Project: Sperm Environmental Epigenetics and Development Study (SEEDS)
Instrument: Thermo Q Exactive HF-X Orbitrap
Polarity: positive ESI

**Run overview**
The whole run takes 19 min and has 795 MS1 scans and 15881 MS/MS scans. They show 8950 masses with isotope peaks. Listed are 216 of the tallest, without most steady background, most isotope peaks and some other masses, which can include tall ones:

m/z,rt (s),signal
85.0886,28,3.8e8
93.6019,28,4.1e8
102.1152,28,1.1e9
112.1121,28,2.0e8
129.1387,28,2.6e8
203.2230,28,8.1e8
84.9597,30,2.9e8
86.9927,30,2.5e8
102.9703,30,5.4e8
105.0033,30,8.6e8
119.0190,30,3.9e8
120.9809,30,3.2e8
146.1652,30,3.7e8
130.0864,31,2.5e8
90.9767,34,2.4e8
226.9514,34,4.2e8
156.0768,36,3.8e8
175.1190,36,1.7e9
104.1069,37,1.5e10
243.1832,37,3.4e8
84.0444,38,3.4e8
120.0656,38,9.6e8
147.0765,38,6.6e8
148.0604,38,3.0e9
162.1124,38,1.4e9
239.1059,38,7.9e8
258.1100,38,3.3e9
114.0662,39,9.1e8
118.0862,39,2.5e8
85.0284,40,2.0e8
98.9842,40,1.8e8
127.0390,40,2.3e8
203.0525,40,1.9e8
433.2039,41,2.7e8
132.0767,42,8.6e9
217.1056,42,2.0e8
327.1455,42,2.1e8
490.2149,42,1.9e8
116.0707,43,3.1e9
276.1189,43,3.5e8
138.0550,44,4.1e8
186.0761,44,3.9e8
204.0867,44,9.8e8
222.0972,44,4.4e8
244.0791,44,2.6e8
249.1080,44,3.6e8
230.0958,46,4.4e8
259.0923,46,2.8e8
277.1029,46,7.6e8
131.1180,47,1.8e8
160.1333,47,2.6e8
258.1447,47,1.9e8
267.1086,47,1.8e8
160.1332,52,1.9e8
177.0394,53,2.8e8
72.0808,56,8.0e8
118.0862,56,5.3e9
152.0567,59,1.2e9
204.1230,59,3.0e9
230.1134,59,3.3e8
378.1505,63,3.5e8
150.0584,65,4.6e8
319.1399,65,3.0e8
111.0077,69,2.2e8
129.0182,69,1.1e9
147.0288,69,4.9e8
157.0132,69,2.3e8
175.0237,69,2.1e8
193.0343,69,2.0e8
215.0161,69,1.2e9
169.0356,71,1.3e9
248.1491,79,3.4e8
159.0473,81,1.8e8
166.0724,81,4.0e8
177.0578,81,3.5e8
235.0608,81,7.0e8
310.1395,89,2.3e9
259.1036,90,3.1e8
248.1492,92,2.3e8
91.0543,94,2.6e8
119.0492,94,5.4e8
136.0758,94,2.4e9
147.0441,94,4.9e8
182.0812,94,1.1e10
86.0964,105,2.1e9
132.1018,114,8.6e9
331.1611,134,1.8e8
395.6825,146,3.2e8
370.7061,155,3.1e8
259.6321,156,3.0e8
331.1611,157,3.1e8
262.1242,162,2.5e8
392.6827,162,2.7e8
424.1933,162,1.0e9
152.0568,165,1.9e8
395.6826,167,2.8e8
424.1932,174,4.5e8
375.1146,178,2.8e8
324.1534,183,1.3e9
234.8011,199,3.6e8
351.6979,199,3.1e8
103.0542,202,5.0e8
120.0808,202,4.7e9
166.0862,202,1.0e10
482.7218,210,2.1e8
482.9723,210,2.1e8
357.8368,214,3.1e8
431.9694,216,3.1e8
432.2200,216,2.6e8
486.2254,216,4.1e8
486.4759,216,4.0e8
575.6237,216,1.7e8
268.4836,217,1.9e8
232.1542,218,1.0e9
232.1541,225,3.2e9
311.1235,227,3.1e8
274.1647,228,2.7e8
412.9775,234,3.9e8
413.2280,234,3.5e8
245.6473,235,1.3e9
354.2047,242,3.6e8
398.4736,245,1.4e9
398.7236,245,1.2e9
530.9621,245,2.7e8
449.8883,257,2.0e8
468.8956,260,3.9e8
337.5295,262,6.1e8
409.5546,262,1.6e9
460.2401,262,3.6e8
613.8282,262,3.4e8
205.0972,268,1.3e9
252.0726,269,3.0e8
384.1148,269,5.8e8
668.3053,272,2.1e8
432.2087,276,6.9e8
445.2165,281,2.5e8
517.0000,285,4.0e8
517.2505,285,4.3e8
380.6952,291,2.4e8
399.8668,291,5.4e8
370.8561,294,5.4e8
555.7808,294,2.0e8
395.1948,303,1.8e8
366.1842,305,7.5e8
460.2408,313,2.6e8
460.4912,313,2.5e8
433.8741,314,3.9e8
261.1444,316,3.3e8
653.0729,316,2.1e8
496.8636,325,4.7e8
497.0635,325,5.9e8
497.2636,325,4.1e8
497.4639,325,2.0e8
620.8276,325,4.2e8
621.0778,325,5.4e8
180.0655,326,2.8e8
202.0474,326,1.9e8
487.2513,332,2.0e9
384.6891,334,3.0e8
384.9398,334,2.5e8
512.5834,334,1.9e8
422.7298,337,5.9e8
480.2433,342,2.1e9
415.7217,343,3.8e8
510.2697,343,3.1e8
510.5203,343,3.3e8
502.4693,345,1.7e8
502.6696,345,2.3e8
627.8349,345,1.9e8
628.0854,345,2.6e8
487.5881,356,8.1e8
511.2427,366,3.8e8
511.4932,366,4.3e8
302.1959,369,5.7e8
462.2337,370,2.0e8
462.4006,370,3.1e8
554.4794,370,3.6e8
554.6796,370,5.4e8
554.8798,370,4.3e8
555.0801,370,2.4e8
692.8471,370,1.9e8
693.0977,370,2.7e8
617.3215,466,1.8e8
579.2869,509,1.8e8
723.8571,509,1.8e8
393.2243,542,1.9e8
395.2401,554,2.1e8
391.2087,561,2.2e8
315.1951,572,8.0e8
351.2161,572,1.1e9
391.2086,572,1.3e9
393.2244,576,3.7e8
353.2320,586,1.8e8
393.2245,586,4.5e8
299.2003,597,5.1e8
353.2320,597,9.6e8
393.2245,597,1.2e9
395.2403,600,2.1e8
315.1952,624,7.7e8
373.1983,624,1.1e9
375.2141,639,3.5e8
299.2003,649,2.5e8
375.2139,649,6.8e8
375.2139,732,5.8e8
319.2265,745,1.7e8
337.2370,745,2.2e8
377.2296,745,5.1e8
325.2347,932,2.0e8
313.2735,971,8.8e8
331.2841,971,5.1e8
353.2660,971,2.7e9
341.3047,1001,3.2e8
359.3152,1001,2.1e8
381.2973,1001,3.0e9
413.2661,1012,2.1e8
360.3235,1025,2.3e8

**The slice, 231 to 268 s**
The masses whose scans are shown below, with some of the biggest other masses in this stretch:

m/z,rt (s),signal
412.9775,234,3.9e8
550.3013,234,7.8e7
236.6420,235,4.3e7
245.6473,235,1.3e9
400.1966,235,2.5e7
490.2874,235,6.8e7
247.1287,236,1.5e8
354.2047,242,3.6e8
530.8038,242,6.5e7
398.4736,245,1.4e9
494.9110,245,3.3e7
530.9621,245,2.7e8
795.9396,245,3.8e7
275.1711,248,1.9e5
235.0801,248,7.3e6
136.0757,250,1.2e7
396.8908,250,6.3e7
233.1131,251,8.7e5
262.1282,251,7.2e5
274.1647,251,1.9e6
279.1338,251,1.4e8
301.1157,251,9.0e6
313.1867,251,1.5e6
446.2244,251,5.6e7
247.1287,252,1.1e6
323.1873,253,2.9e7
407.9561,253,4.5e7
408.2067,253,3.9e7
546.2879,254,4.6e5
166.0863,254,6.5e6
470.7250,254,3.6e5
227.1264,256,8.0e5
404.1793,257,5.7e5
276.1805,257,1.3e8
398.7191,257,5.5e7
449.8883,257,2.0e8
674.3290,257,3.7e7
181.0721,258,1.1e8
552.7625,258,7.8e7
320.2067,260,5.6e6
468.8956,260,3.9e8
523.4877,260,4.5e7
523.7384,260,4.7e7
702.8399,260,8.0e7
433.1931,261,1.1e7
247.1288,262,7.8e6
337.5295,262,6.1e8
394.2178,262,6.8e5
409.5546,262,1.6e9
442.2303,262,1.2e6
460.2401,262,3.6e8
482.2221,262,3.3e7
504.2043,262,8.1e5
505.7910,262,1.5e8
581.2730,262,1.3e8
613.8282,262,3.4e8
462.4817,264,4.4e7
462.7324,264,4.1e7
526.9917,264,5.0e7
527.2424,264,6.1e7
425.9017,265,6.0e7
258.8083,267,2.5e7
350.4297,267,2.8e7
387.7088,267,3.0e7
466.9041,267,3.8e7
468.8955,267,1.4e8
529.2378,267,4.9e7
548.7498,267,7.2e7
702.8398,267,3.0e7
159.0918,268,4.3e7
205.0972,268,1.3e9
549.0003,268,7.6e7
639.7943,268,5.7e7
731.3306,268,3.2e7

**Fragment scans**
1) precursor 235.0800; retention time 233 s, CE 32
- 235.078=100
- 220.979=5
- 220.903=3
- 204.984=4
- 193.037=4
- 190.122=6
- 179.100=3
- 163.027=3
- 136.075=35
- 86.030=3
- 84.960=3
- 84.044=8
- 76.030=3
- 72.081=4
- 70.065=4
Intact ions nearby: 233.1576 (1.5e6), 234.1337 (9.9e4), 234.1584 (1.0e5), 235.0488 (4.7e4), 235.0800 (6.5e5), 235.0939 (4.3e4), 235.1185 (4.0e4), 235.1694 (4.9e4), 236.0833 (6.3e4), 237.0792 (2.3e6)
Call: Low-mass fragments fit 84.044 C4H6NO+, 72.081 C4H10N+, 70.065 C4H8N+. Possible markers: 84.044 (glutamate or glutamine fragment).

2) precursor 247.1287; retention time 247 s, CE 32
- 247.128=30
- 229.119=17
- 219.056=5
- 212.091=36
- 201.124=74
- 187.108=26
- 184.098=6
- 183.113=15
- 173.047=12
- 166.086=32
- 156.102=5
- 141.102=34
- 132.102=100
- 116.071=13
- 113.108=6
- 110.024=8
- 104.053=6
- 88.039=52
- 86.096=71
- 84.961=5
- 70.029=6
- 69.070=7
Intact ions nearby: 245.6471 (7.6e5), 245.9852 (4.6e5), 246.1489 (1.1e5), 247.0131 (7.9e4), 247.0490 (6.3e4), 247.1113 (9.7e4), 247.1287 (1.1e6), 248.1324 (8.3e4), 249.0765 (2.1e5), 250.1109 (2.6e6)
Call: C10H18N2O5, [M+H]+: aspartylleucine or an isomer (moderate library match). CC(C)CC(NC(=O)C(N)CC(=O)O)C(=O)O.
Peak assignments: 247.128 = precursor; 229.119 = C10H17N2O4+ loss of H2O; 212.091 = C10H14NO4+ loss of H2O + NH3; 201.124 = C9H17N2O3+ loss of CH2O2; 187.108 = C8H15N2O3+ loss of C2H4O2; 183.113 = C9H15N2O2+ loss of CH2O2 + H2O; 166.086 = C9H12NO2+; 156.102 = C8H14NO2+ loss of C2H5NO3; 141.102 = C7H13N2O+ loss of C3H6O4; 132.102 = C6H14NO2+ loss of C4H5NO3; 116.071 = C5H10NO2+ loss of C5H9NO3; 113.108 = C6H13N2+ loss of C4H6O5; 110.024 = C5H4NO2+; 88.039 = C3H6NO2+ loss of C7H13NO3; 86.096 = C5H12N+ loss of C5H7NO5; 70.029 = C3H4NO+ loss of C7H15NO4; 69.070 = C5H9+ loss of C5H10N2O5

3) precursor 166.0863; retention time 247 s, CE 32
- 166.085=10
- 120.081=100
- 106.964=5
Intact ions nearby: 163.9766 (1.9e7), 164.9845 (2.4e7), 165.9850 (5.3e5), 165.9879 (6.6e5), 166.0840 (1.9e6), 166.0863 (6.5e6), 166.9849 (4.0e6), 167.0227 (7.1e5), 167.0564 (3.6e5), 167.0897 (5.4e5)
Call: [M+H]+, C9H11NO2, NC(Cc1ccccc1)C(=O)O, Phenylalanine [level 2].
Peak assignments: 166.085 = precursor; 120.081 = C8H10N+ loss of CH2O2

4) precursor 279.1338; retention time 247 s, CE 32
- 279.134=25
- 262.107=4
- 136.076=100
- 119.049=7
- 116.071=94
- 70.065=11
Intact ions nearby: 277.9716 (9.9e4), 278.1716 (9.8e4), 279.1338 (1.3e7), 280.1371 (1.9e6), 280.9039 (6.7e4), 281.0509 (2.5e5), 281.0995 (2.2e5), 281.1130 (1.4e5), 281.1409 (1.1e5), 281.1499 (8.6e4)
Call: C14H18N2O4, seen as [M+H]+. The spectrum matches tyrosyl-proline, C(=O)(C(N)Cc1ccc(O)cc1)N1CCCC1C(=O)O (MSI level 2). Regioisomers cannot be ruled out by MS2.
Peak assignments: 279.134 = precursor; 262.107 = C14H16NO4+ loss of NH3; 136.076 = C8H10NO+ tyrosine immonium; 119.049 = C8H7O+ loss of C6H12N2O3; 116.071 = C5H10NO2+ loss of C9H9NO2; 70.065 = C4H8N+ pyrrolinium (proline/pyrrolidine immonium)

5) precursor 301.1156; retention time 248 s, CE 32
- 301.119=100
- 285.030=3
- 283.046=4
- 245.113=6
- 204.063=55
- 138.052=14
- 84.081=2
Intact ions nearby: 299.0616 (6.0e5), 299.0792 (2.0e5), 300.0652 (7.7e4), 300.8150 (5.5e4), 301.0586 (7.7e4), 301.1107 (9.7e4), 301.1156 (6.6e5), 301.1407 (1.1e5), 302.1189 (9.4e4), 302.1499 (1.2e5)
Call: Appears at about the same time as scan 4, and together they fit one molecule, C14H18N2O4, as [M+H]+ there and [M+Na]+ here. From this scan alone: Candidate ion formulas, none certain: C14H18N2NaO4+, score 0.18.

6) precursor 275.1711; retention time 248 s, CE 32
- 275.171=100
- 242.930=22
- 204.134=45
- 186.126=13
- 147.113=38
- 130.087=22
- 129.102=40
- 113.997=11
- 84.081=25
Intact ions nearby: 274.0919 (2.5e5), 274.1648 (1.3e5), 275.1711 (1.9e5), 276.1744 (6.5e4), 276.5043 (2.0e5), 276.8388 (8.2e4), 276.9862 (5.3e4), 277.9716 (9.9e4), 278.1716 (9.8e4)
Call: Low-mass fragments fit 147.113 C6H15N2O2+, 130.087 C6H12NO2+, 129.102 C6H13N2O+, 84.081 C5H10N+. Possible markers: 84.081 (lysine or pipecolate immonium).

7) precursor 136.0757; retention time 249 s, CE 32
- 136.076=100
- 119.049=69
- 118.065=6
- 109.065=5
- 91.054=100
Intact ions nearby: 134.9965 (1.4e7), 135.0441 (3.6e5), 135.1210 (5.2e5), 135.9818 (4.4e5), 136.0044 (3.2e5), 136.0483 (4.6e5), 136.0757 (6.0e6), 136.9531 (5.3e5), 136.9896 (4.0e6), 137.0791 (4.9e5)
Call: The ion is C8H10NO+. (p = 1.00).
Peak assignments: 136.076 = precursor; 119.049 = C8H7O+ loss of NH3; 118.065 = C8H8N+ loss of H2O; 109.065 = C7H9O+ loss of HCN; 91.054 = C7H7+ loss of CH3NO

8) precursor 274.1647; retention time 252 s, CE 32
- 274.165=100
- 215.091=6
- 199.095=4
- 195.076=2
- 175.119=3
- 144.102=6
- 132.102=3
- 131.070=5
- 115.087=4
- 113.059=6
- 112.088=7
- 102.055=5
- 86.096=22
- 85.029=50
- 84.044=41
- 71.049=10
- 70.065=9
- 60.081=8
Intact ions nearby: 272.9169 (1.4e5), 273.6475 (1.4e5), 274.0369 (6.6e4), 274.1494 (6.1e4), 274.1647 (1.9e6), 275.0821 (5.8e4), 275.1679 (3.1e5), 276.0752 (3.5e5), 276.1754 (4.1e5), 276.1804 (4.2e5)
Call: Level 3: CAR 6:1;O | C13H23NO5 | [M+H]+.
Peak assignments: 274.165 = precursor; 215.091 = C10H15O5+ loss of C3H9N; 144.102 = C7H14NO2+ loss of C6H10O3; 132.102 = C6H14NO2+ loss of C7H10O3; 131.070 = C6H11O3+ loss of C7H13NO2; 113.059 = C6H9O2+ loss of C7H15NO3; 102.055 = C4H8NO2+ loss of C9H16O3; 86.096 = C5H12N+ loss of C8H12O5; 85.029 = C4H5O2+ loss of C9H19NO3; 84.044 = C4H6NO+ loss of C9H18O4; 71.049 = C4H7O+; 70.065 = C4H8N+; 60.081 = C3H10N+

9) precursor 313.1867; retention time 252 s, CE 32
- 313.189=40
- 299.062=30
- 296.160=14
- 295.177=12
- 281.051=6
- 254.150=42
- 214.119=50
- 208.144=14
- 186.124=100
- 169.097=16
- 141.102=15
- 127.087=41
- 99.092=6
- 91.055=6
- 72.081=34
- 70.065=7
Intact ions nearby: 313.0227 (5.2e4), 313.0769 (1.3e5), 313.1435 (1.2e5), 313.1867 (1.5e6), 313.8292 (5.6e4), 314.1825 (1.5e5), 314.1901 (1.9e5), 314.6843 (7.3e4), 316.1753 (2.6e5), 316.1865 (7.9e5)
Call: The ion is C14H25N4O4+. (p = 0.99).
Peak assignments: 313.189 = precursor; 296.160 = C14H22N3O4+ loss of NH3; 295.177 = C14H23N4O3+ loss of H2O; 254.150 = C12H20N3O3+ loss of C2H5NO; 214.119 = C9H16N3O3+ loss of C5H9NO; 208.144 = C11H18N3O+ loss of C3H7NO3; 186.124 = C8H16N3O2+ loss of C6H9NO2; 169.097 = C8H13N2O2+ loss of C6H12N2O2; 141.102 = C7H13N2O+ loss of C7H12N2O3; 127.087 = C6H11N2O+ loss of C8H14N2O3; 99.092 = C5H11N2+; 91.055 = C7H7+; 72.081 = C4H10N+; 70.065 = C4H8N+

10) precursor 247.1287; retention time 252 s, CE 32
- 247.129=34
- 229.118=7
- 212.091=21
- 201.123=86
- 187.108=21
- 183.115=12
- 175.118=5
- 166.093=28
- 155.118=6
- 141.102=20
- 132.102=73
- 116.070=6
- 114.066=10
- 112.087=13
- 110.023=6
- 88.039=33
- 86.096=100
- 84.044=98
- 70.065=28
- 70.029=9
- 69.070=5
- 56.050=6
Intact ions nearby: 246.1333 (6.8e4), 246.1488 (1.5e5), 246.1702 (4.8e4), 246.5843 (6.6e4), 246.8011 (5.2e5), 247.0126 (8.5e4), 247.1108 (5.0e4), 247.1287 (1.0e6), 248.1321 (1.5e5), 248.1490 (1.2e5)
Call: Ion C10H19N2O5+, likely [M+H]+ of C10H18N2O5; structure open. (p = 0.93).
Ranked candidates for C10H18N2O5 [M+H]+: Asp-Ile, CCC(C)C(NC(=O)C(N)CC(=O)O)C(=O)O (24%); aspartylleucine, CC(C)CC(NC(=O)C(N)CC(=O)O)C(=O)O (12%); not listed (64%)
Peak assignments: 247.129 = precursor; 229.118 = C10H17N2O4+ loss of H2O; 212.091 = C10H14NO4+ loss of H2O + NH3; 201.123 = C9H17N2O3+ loss of CH2O2; 187.108 = C8H15N2O3+ loss of C2H4O2; 155.118 = C8H15N2O+ loss of C2H4O4; 141.102 = C7H13N2O+ loss of C3H6O4; 132.102 = C6H14NO2+ loss of C4H5NO3; 116.070 = C5H10NO2+ loss of C5H9NO3; 110.023 = C5H4NO2+; 88.039 = C3H6NO2+ loss of C7H13NO3; 86.096 = C5H12N+ loss of C5H7NO5; 84.044 = C4H6NO+ loss of C6H13NO4; 70.065 = C4H8N+ loss of C6H11NO5; 70.029 = C3H4NO+ loss of C7H15NO4; 69.070 = C5H9+ loss of C5H10N2O5; 56.050 = C3H6N+ loss of C7H13NO5

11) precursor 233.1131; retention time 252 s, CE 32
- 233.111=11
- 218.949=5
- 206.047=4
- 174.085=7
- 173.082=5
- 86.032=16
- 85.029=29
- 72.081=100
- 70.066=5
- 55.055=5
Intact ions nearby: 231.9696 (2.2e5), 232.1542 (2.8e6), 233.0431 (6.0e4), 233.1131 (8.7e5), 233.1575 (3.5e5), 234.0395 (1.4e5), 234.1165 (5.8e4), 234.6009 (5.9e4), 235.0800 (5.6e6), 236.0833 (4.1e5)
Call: Ion formula probably C9H17N2O5+. The call may need more than this one scan. (p = 0.81).
Ranked candidates for C9H16N2O5 [M+H]+: H-val-asp-oh, CC(C)C(N)C(=O)NC(CC(=O)O)C(=O)O (51%); not listed (49%)
Peak assignments: 233.111 = precursor; 85.029 = C4H5O2+ loss of C5H12N2O3; 72.081 = C4H10N+ loss of C5H7NO5; 70.066 = C4H8N+ loss of C5H9NO5; 55.055 = C4H7+ loss of C5H10N2O5

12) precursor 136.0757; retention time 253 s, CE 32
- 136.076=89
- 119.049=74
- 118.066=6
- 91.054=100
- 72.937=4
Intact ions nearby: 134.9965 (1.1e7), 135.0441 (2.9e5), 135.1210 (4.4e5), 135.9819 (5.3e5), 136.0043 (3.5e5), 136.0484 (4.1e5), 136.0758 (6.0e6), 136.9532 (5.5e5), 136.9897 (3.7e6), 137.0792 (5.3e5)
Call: The ion is C8H10NO+. May be an in-source fragment. (p = 0.98).
Peak assignments: 136.076 = precursor; 119.049 = C8H7O+ loss of NH3; 118.066 = C8H8N+ loss of H2O; 91.054 = C7H7+ loss of CH3NO

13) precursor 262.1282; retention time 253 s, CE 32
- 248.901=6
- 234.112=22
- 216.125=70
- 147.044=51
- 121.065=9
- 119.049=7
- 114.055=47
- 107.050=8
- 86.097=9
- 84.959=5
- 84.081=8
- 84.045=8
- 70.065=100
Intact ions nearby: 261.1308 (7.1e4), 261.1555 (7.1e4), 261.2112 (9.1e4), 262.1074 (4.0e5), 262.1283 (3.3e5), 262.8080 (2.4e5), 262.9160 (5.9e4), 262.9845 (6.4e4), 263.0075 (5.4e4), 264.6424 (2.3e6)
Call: Ion C11H20NO6+, likely [M+H]+ of C11H19NO6; structure open. (p = 0.96).
Peak assignments: 147.044 = C9H7O2+; 121.065 = C8H9O+; 119.049 = C8H7O+; 114.055 = C5H8NO2+ loss of C6H12O4; 107.050 = C7H7O+; 86.097 = C5H12N+ loss of C6H8O6; 84.081 = C5H10N+ loss of C6H10O6; 84.045 = C4H6NO+ loss of C7H14O5; 70.065 = C4H8N+ loss of C7H12O6

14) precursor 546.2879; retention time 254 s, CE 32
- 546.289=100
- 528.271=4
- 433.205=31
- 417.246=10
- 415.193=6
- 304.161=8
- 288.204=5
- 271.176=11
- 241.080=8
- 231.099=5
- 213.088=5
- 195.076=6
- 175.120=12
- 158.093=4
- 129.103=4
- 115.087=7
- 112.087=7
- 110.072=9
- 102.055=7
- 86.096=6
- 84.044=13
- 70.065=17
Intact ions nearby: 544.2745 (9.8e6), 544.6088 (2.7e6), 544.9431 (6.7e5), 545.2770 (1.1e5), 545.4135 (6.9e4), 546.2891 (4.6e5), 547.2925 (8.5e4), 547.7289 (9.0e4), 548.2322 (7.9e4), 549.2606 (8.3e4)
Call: Ion C22H40N7O9+, likely [M+H]+ of C22H39N7O9; structure open. (p = 0.99).
Peak assignments: 546.289 = precursor; 433.205 = C16H29N6O8+ loss of C6H11NO; 417.246 = C17H33N6O6+ loss of C5H7NO3; 415.193 = C16H27N6O7+ loss of C6H13NO2; 304.161 = C11H22N5O5+; 288.204 = C12H26N5O3+; 231.099 = C10H11N6O+; 213.088 = C10H9N6+; 195.076 = C9H11N2O3+; 175.120 = C6H15N4O2+; 158.093 = C6H12N3O2+; 129.103 = C6H13N2O+; 115.087 = C5H11N2O+; 112.087 = C5H10N3+; 110.072 = C5H8N3+; 102.055 = C4H8NO2+; 86.096 = C5H12N+; 84.044 = C4H6NO+; 70.065 = C4H8N+

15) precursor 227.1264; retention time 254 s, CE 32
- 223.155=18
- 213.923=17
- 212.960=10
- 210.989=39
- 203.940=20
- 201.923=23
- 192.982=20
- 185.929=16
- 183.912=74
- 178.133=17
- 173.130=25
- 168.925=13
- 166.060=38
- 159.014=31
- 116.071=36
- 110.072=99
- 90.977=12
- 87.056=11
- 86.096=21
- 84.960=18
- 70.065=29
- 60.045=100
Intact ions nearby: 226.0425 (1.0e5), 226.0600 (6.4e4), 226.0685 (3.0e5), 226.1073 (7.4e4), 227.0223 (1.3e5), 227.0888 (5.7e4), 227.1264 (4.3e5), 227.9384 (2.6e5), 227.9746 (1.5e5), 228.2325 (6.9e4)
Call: Low-mass fragments fit 110.072 C5H8N3+, 86.096 C5H12N+, 70.065 C4H8N+, 60.045 C2H6NO+. Possible markers: 110.072 (histidine immonium), 86.096 (leucine or isoleucine immonium), 70.065 (proline immonium).

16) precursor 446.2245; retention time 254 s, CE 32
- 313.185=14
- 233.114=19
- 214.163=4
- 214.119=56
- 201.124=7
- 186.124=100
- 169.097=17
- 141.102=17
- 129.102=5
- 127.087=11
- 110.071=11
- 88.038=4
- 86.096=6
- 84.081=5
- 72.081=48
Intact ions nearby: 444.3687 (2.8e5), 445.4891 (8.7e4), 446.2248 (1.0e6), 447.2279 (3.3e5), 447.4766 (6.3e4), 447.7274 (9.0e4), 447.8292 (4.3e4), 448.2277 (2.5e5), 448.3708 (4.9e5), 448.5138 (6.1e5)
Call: Ion C18H32N5O8+, likely [M+H]+ of C18H31N5O8; structure open. (p = 0.99). Likely class: Polypeptides.
Ranked candidates for C18H31N5O8 [M+H]+: CC(C)C(NC(=O)C(N)CC(N)=O)C(=O)NC(C(=O)NC(CC(=O)O)C(=O)O)C(C)C (in silico) (16%); not listed (84%)
Peak assignments: 313.185 = C13H29O8+ loss of C5H3N5; 233.114 = C9H17N2O5+; 214.119 = C9H16N3O3+; 201.124 = C9H17N2O3+; 186.124 = C8H16N3O2+; 169.097 = C8H13N2O2+; 141.102 = C7H13N2O+; 129.102 = C6H13N2O+; 127.087 = C6H11N2O+; 110.071 = C5H8N3+; 86.096 = C5H12N+; 84.081 = C5H10N+; 72.081 = C4H10N+

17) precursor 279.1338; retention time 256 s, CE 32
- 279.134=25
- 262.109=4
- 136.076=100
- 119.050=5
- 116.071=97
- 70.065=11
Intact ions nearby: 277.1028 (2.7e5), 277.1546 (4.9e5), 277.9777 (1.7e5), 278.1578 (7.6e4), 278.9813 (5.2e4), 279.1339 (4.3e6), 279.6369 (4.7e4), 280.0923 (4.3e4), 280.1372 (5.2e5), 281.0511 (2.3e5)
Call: Level 2: tyrosyl-proline | C14H18N2O4 | [M+H]+ | NC(Cc1ccc(O)cc1)C(=O)N1CCCC1C(=O)O A positional isomer or stereoisomer could give the same spectrum.
Peak assignments: 279.134 = precursor; 136.076 = C8H10NO+ tyrosine immonium; 119.050 = C8H7O+ loss of C6H12N2O3; 116.071 = C5H10NO2+ loss of C9H9NO2; 70.065 = C4H8N+ pyrrolinium (proline/pyrrolidine immonium)

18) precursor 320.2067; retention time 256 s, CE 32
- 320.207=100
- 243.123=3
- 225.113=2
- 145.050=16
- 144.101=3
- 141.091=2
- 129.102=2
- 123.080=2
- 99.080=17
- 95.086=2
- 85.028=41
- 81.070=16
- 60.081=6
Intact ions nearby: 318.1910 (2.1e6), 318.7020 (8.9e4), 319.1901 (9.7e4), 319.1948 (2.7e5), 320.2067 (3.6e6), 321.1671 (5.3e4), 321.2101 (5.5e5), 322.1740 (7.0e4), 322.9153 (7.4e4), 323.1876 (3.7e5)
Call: acylcarnitine; CAR 8:0;O2; C15H29NO6; [M+H]+. The places of the oxygens and of any double bond are not determined.
Peak assignments: 320.207 = precursor; 243.123 = C12H19O5+; 225.113 = C12H17O4+; 145.050 = C6H9O4+ loss of C9H21NO2; 144.101 = C7H14NO2+ loss of C8H16O4; 141.091 = C8H13O2+ loss of C7H17NO4; 123.080 = C8H11O+; 99.080 = C6H11O+; 95.086 = C7H11+; 85.028 = C4H5O2+; 81.070 = C6H9+; 60.081 = C3H10N+

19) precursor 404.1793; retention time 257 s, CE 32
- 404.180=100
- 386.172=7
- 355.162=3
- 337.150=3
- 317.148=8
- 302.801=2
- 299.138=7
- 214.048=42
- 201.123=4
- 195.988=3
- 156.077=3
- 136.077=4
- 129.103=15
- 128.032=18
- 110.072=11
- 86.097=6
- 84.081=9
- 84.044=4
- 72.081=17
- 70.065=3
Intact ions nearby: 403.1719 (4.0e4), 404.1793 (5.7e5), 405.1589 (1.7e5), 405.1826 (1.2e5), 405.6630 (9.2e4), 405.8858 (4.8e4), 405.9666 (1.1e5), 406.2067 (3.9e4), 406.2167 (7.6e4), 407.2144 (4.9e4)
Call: Ion formula probably C18H27N3NaO6+. (p = 0.70).
Ranked candidates for C18H27N3O6 [M+Na]+: Ile-Tyr-Ser, CCC(C)C(N)C(=O)NC(Cc1ccc(O)cc1)C(=O)NC(CO)C(=O)O (11%); Ile-Ser-Tyr, CCC(C)C(N)C(=O)NC(CO)C(=O)NC(Cc1ccc(O)cc1)C(=O)O (7%); Ser-Tyr-Ile, CCC(C)C(NC(=O)C(Cc1ccc(O)cc1)NC(=O)C(N)CO)C(=O)O (5%); Tyr-Ser-Leu, CC(C)CC(NC(=O)C(CO)NC(=O)C(N)Cc1ccc(O)cc1)C(=O)O (4%); Leu-Tyr-Ser, CC(C)CC(N)C(=O)NC(Cc1ccc(O)cc1)C(=O)NC(CO)C(=O)O (4%); not listed (69%)
Peak assignments: 404.180 = precursor; 317.148 = C15H22N2NaO4+ loss of C3H5NO2; 299.138 = C15H20N2NaO3+ loss of C3H7NO3; 214.048 = C10H9NNaO3+ loss of C8H18N2O3; 201.123 = C9H17N2O3+; 156.077 = C6H10N3O2+; 129.103 = C6H13N2O+; 128.032 = C3H7NNaO3+; 110.072 = C5H8N3+; 86.097 = C5H12N+; 84.081 = C5H10N+; 84.044 = C4H6NO+; 72.081 = C4H10N+; 70.065 = C4H8N+

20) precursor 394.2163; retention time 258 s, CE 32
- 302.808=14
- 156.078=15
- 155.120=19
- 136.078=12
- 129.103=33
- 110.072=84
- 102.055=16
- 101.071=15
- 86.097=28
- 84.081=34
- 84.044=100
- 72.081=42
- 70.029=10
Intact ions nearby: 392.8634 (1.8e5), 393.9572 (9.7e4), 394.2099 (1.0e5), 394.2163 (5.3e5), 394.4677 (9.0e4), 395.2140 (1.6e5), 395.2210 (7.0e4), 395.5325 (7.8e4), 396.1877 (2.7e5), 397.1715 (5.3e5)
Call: Low-mass fragments fit 129.103 C6H13N2O+, 102.055 C4H8NO2+, 101.071 C4H9N2O+, 86.097 C5H12N+, 84.081 C5H10N+, 84.044 C4H6NO+, 72.081 C4H10N+, 70.029 C3H4NO+. Possible markers: 86.097 (leucine or isoleucine immonium), 84.081 (lysine or pipecolate immonium), 84.044 (glutamate or glutamine fragment).

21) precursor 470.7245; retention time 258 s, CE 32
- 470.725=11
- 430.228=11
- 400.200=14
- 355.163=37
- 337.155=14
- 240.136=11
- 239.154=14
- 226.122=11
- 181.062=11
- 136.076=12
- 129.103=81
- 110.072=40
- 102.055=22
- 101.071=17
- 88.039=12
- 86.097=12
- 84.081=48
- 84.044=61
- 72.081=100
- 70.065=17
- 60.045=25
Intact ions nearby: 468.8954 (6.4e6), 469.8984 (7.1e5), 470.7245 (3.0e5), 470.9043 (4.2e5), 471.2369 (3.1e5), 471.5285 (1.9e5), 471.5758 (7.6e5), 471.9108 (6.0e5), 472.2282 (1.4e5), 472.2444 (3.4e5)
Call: Low-mass fragments fit 136.076 C8H10NO+, 129.103 C6H13N2O+, 102.055 C4H8NO2+, 101.071 C4H9N2O+, 88.039 C3H6NO2+, 86.097 C5H12N+, 84.081 C5H10N+, 84.044 C4H6NO+, 72.081 C4H10N+, 70.065 C4H8N+, 60.045 C2H6NO+. Possible markers: 84.081 (lysine or pipecolate immonium), 84.044 (glutamate or glutamine fragment), 70.065 (proline immonium). The spectrum may be mixed.

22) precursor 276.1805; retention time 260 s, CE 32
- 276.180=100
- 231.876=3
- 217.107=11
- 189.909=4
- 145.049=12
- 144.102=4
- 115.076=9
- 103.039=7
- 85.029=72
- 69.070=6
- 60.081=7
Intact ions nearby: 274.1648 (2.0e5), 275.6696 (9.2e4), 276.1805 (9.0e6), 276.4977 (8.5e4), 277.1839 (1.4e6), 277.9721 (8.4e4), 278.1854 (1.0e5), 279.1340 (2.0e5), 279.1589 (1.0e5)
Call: Lipid: CAR 6:0;O (C13H25NO5, [M+H]+).
Peak assignments: 276.180 = precursor; 217.107 = C10H17O5+ loss of C3H9N; 145.049 = C6H9O4+ loss of C7H17NO; 144.102 = C7H14NO2+ loss of C6H12O3; 115.076 = C6H11O2+ loss of C7H15NO3; 103.039 = C4H7O3+ loss of C9H19NO2; 85.029 = C4H5O2+ loss of C9H21NO3; 69.070 = C5H9+; 60.081 = C3H10N+

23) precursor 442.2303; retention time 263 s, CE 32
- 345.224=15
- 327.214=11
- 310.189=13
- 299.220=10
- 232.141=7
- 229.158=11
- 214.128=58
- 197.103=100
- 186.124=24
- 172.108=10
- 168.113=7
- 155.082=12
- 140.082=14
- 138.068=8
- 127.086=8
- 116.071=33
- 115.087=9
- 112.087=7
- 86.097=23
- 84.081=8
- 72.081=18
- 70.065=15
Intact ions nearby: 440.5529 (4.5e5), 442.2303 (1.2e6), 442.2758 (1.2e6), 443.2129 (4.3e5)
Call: Ion formula probably C19H32N5O7+. Another ion of the same compound would help confirm this. (p = 0.78) The spectrum may be mixed.
Peak assignments: 310.189 = C16H26N2O4+•; 232.141 = C8H18N5O3+; 197.103 = C8H13N4O2+; 186.124 = C8H16N3O2+; 172.108 = C7H14N3O2+; 168.113 = C8H14N3O+; 155.082 = C7H11N2O2+; 140.082 = C6H10N3O+; 127.086 = C6H11N2O+; 116.071 = C5H10NO2+; 115.087 = C5H11N2O+; 112.087 = C5H10N3+; 86.097 = C5H12N+; 84.081 = C5H10N+; 72.081 = C4H10N+; 70.065 = C4H8N+

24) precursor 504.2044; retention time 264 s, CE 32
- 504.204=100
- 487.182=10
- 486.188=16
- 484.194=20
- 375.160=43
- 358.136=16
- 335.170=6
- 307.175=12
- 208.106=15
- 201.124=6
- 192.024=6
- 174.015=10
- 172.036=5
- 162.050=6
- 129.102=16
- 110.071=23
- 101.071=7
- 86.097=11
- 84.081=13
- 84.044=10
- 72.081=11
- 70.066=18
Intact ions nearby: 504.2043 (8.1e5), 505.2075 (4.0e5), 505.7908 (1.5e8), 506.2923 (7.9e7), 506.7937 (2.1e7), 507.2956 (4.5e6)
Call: Low-mass fragments fit 129.102 C6H13N2O+, 110.071 C5H8N3+, 101.071 C4H9N2O+, 86.097 C5H12N+, 84.081 C5H10N+, 84.044 C4H6NO+, 72.081 C4H10N+, 70.066 C4H8N+. Possible markers: 110.071 (histidine immonium), 86.097 (leucine or isoleucine immonium), 84.081 (lysine or pipecolate immonium).

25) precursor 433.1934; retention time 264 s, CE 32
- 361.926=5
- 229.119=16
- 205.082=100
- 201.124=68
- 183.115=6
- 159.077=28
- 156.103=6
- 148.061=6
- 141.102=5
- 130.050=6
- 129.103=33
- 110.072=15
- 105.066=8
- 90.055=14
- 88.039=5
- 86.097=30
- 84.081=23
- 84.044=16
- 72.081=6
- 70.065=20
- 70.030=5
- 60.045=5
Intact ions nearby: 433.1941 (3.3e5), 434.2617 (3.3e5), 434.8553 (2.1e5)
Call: Ion C17H29N4O9+, likely [M+H]+ of C17H28N4O9; structure open. (p = 0.97).
Peak assignments: 229.119 = C10H17N2O4+; 205.082 = C7H13N2O5+; 201.124 = C9H17N2O3+; 159.077 = C6H11N2O3+; 156.103 = C8H14NO2+; 148.061 = C5H10NO4+; 141.102 = C7H13N2O+; 130.050 = C5H8NO3+; 129.103 = C6H13N2O+; 110.072 = C5H8N3+; 105.066 = C3H9N2O2+; 90.055 = C3H8NO2+; 88.039 = C3H6NO2+; 86.097 = C5H12N+; 84.081 = C5H10N+; 84.044 = C4H6NO+; 72.081 = C4H10N+; 70.065 = C4H8N+; 70.030 = C3H4NO+; 60.045 = C2H6NO+

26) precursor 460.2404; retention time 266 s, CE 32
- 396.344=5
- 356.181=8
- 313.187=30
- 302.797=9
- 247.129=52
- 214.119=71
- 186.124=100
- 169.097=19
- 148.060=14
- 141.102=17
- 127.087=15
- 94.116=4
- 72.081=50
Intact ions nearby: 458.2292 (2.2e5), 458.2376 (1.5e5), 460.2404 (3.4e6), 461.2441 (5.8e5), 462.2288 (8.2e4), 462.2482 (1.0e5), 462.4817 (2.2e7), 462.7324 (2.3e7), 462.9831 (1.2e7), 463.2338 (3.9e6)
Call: Ion C19H34N5O8+, likely [M+H]+ of C19H33N5O8; structure open. (p = 1.00).
Ranked candidates for C19H33N5O8 [M+H]+: CC(C)C(NC(=O)C(N)CC(N)=O)C(=O)NC(C(=O)NC(CCC(=O)O)C(=O)O)C(C)C (in silico) (19%); not listed (81%)
Peak assignments: 356.181 = C16H26N3O6+ loss of C3H8N2O2; 247.129 = C10H19N2O5+; 214.119 = C9H16N3O3+; 186.124 = C8H16N3O2+; 169.097 = C8H13N2O2+; 148.060 = C5H10NO4+; 141.102 = C7H13N2O+; 127.087 = C6H11N2O+; 72.081 = C4H10N+

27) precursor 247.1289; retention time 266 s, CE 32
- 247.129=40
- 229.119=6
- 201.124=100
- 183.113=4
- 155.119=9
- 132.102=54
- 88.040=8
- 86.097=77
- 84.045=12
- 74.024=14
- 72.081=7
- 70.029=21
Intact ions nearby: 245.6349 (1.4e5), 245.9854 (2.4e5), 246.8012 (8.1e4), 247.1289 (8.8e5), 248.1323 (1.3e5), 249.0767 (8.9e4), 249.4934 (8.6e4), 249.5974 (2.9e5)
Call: Appears at about the same time as scan 26, which has this ion among its fragments, so it may be a piece formed before the scan. From this scan alone: The ion is C10H19N2O5+. (p = 1.00).
Peak assignments: 247.129 = precursor; 229.119 = C10H17N2O4+ loss of H2O; 201.124 = C9H17N2O3+ loss of CH2O2; 183.113 = C9H15N2O2+ loss of CH2O2 + H2O; 155.119 = C8H15N2O+ loss of C2H4O4; 132.102 = C6H14NO2+ loss of C4H5NO3; 88.040 = C3H6NO2+ loss of C7H13NO3; 86.097 = C5H12N+ loss of C5H7NO5; 84.045 = C4H6NO+ loss of C6H13NO4; 74.024 = C2H4NO2+ loss of C8H15NO3; 72.081 = C4H10N+ loss of C6H9NO5; 70.029 = C3H4NO+ loss of C7H15NO4

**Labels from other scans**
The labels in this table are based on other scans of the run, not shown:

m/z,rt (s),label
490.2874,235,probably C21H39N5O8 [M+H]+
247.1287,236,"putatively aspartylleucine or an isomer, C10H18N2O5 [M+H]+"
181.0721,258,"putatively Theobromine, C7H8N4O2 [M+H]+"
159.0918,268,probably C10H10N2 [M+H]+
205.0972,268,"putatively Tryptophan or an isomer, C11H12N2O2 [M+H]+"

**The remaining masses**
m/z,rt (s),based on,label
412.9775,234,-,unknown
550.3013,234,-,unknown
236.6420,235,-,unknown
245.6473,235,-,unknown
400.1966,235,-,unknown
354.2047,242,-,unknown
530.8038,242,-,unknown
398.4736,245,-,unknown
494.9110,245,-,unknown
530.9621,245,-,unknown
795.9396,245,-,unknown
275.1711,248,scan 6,unknown
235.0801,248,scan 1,unknown
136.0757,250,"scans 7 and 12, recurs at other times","C8H10NO+ (perhaps background, or a peak's tail)"
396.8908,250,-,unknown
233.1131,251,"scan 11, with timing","C9H17N2O5+, probably an in-source fragment of the molecule that gives 446.2244 (C18H31N5O8)"
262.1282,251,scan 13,probably C11H19NO6 [M+H]+
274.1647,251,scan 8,"CAR 6:1;O, C13H23NO5 [M+H]+"
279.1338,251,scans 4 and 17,"putatively tyrosyl-proline, C14H18N2O4 [M+H]+"
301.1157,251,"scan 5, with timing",probably [M+Na]+ of the molecule that gives 279.1338 (putatively tyrosyl-proline)
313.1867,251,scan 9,C14H25N4O4+
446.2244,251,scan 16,probably C18H31N5O8 [M+H]+
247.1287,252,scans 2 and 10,"tentatively aspartylleucine or an isomer, C10H18N2O5 [M+H]+"
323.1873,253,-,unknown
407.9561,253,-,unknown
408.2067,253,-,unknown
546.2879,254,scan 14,probably C22H39N7O9 [M+H]+
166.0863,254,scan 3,"putatively Phenylalanine, C9H11NO2 [M+H]+"
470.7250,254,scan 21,unknown
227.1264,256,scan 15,unknown
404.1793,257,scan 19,tentatively C18H27N3NaO6+
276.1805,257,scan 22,"CAR 6:0;O, C13H25NO5 [M+H]+"
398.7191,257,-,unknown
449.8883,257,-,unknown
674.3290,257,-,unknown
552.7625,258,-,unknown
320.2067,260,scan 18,"CAR 8:0;O2, C15H29NO6 [M+H]+"
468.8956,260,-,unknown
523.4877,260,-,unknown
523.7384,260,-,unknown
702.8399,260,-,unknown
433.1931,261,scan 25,probably C17H28N4O9 [M+H]+
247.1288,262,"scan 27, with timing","C10H19N2O5+, probably an in-source fragment of the molecule that gives 460.2401 (C19H33N5O8)"
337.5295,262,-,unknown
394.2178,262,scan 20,unknown
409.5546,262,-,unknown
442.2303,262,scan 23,tentatively C19H32N5O7+ (the spectrum may be mixed)
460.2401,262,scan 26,probably C19H33N5O8 [M+H]+
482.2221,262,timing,probably [M+Na]+ of the molecule that gives 460.2401 (C19H33N5O8)
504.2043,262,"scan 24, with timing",probably [M+2Na-H]+ of the molecule that gives 460.2401 (C19H33N5O8)
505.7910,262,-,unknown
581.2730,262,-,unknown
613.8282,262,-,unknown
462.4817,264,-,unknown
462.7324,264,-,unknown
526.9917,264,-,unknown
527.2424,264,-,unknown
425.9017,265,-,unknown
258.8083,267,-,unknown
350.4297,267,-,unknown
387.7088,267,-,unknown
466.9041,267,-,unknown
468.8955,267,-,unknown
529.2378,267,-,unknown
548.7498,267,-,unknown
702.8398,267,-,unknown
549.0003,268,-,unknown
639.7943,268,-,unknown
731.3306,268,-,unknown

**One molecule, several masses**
- At 251 s, 2 masses probably come from one molecule, putatively tyrosyl-proline (C14H18N2O4): 279.1338 [M+H]+ and 301.1157 [M+Na]+.
- At 251 s, 2 masses probably come from one molecule, C18H31N5O8: 446.2244 [M+H]+ and 233.1131 fragment.
- At 262 s, 4 masses probably come from one molecule, C19H33N5O8: 460.2401 [M+H]+, 482.2221 [M+Na]+, 504.2043 [M+2Na-H]+ and 247.1288 fragment.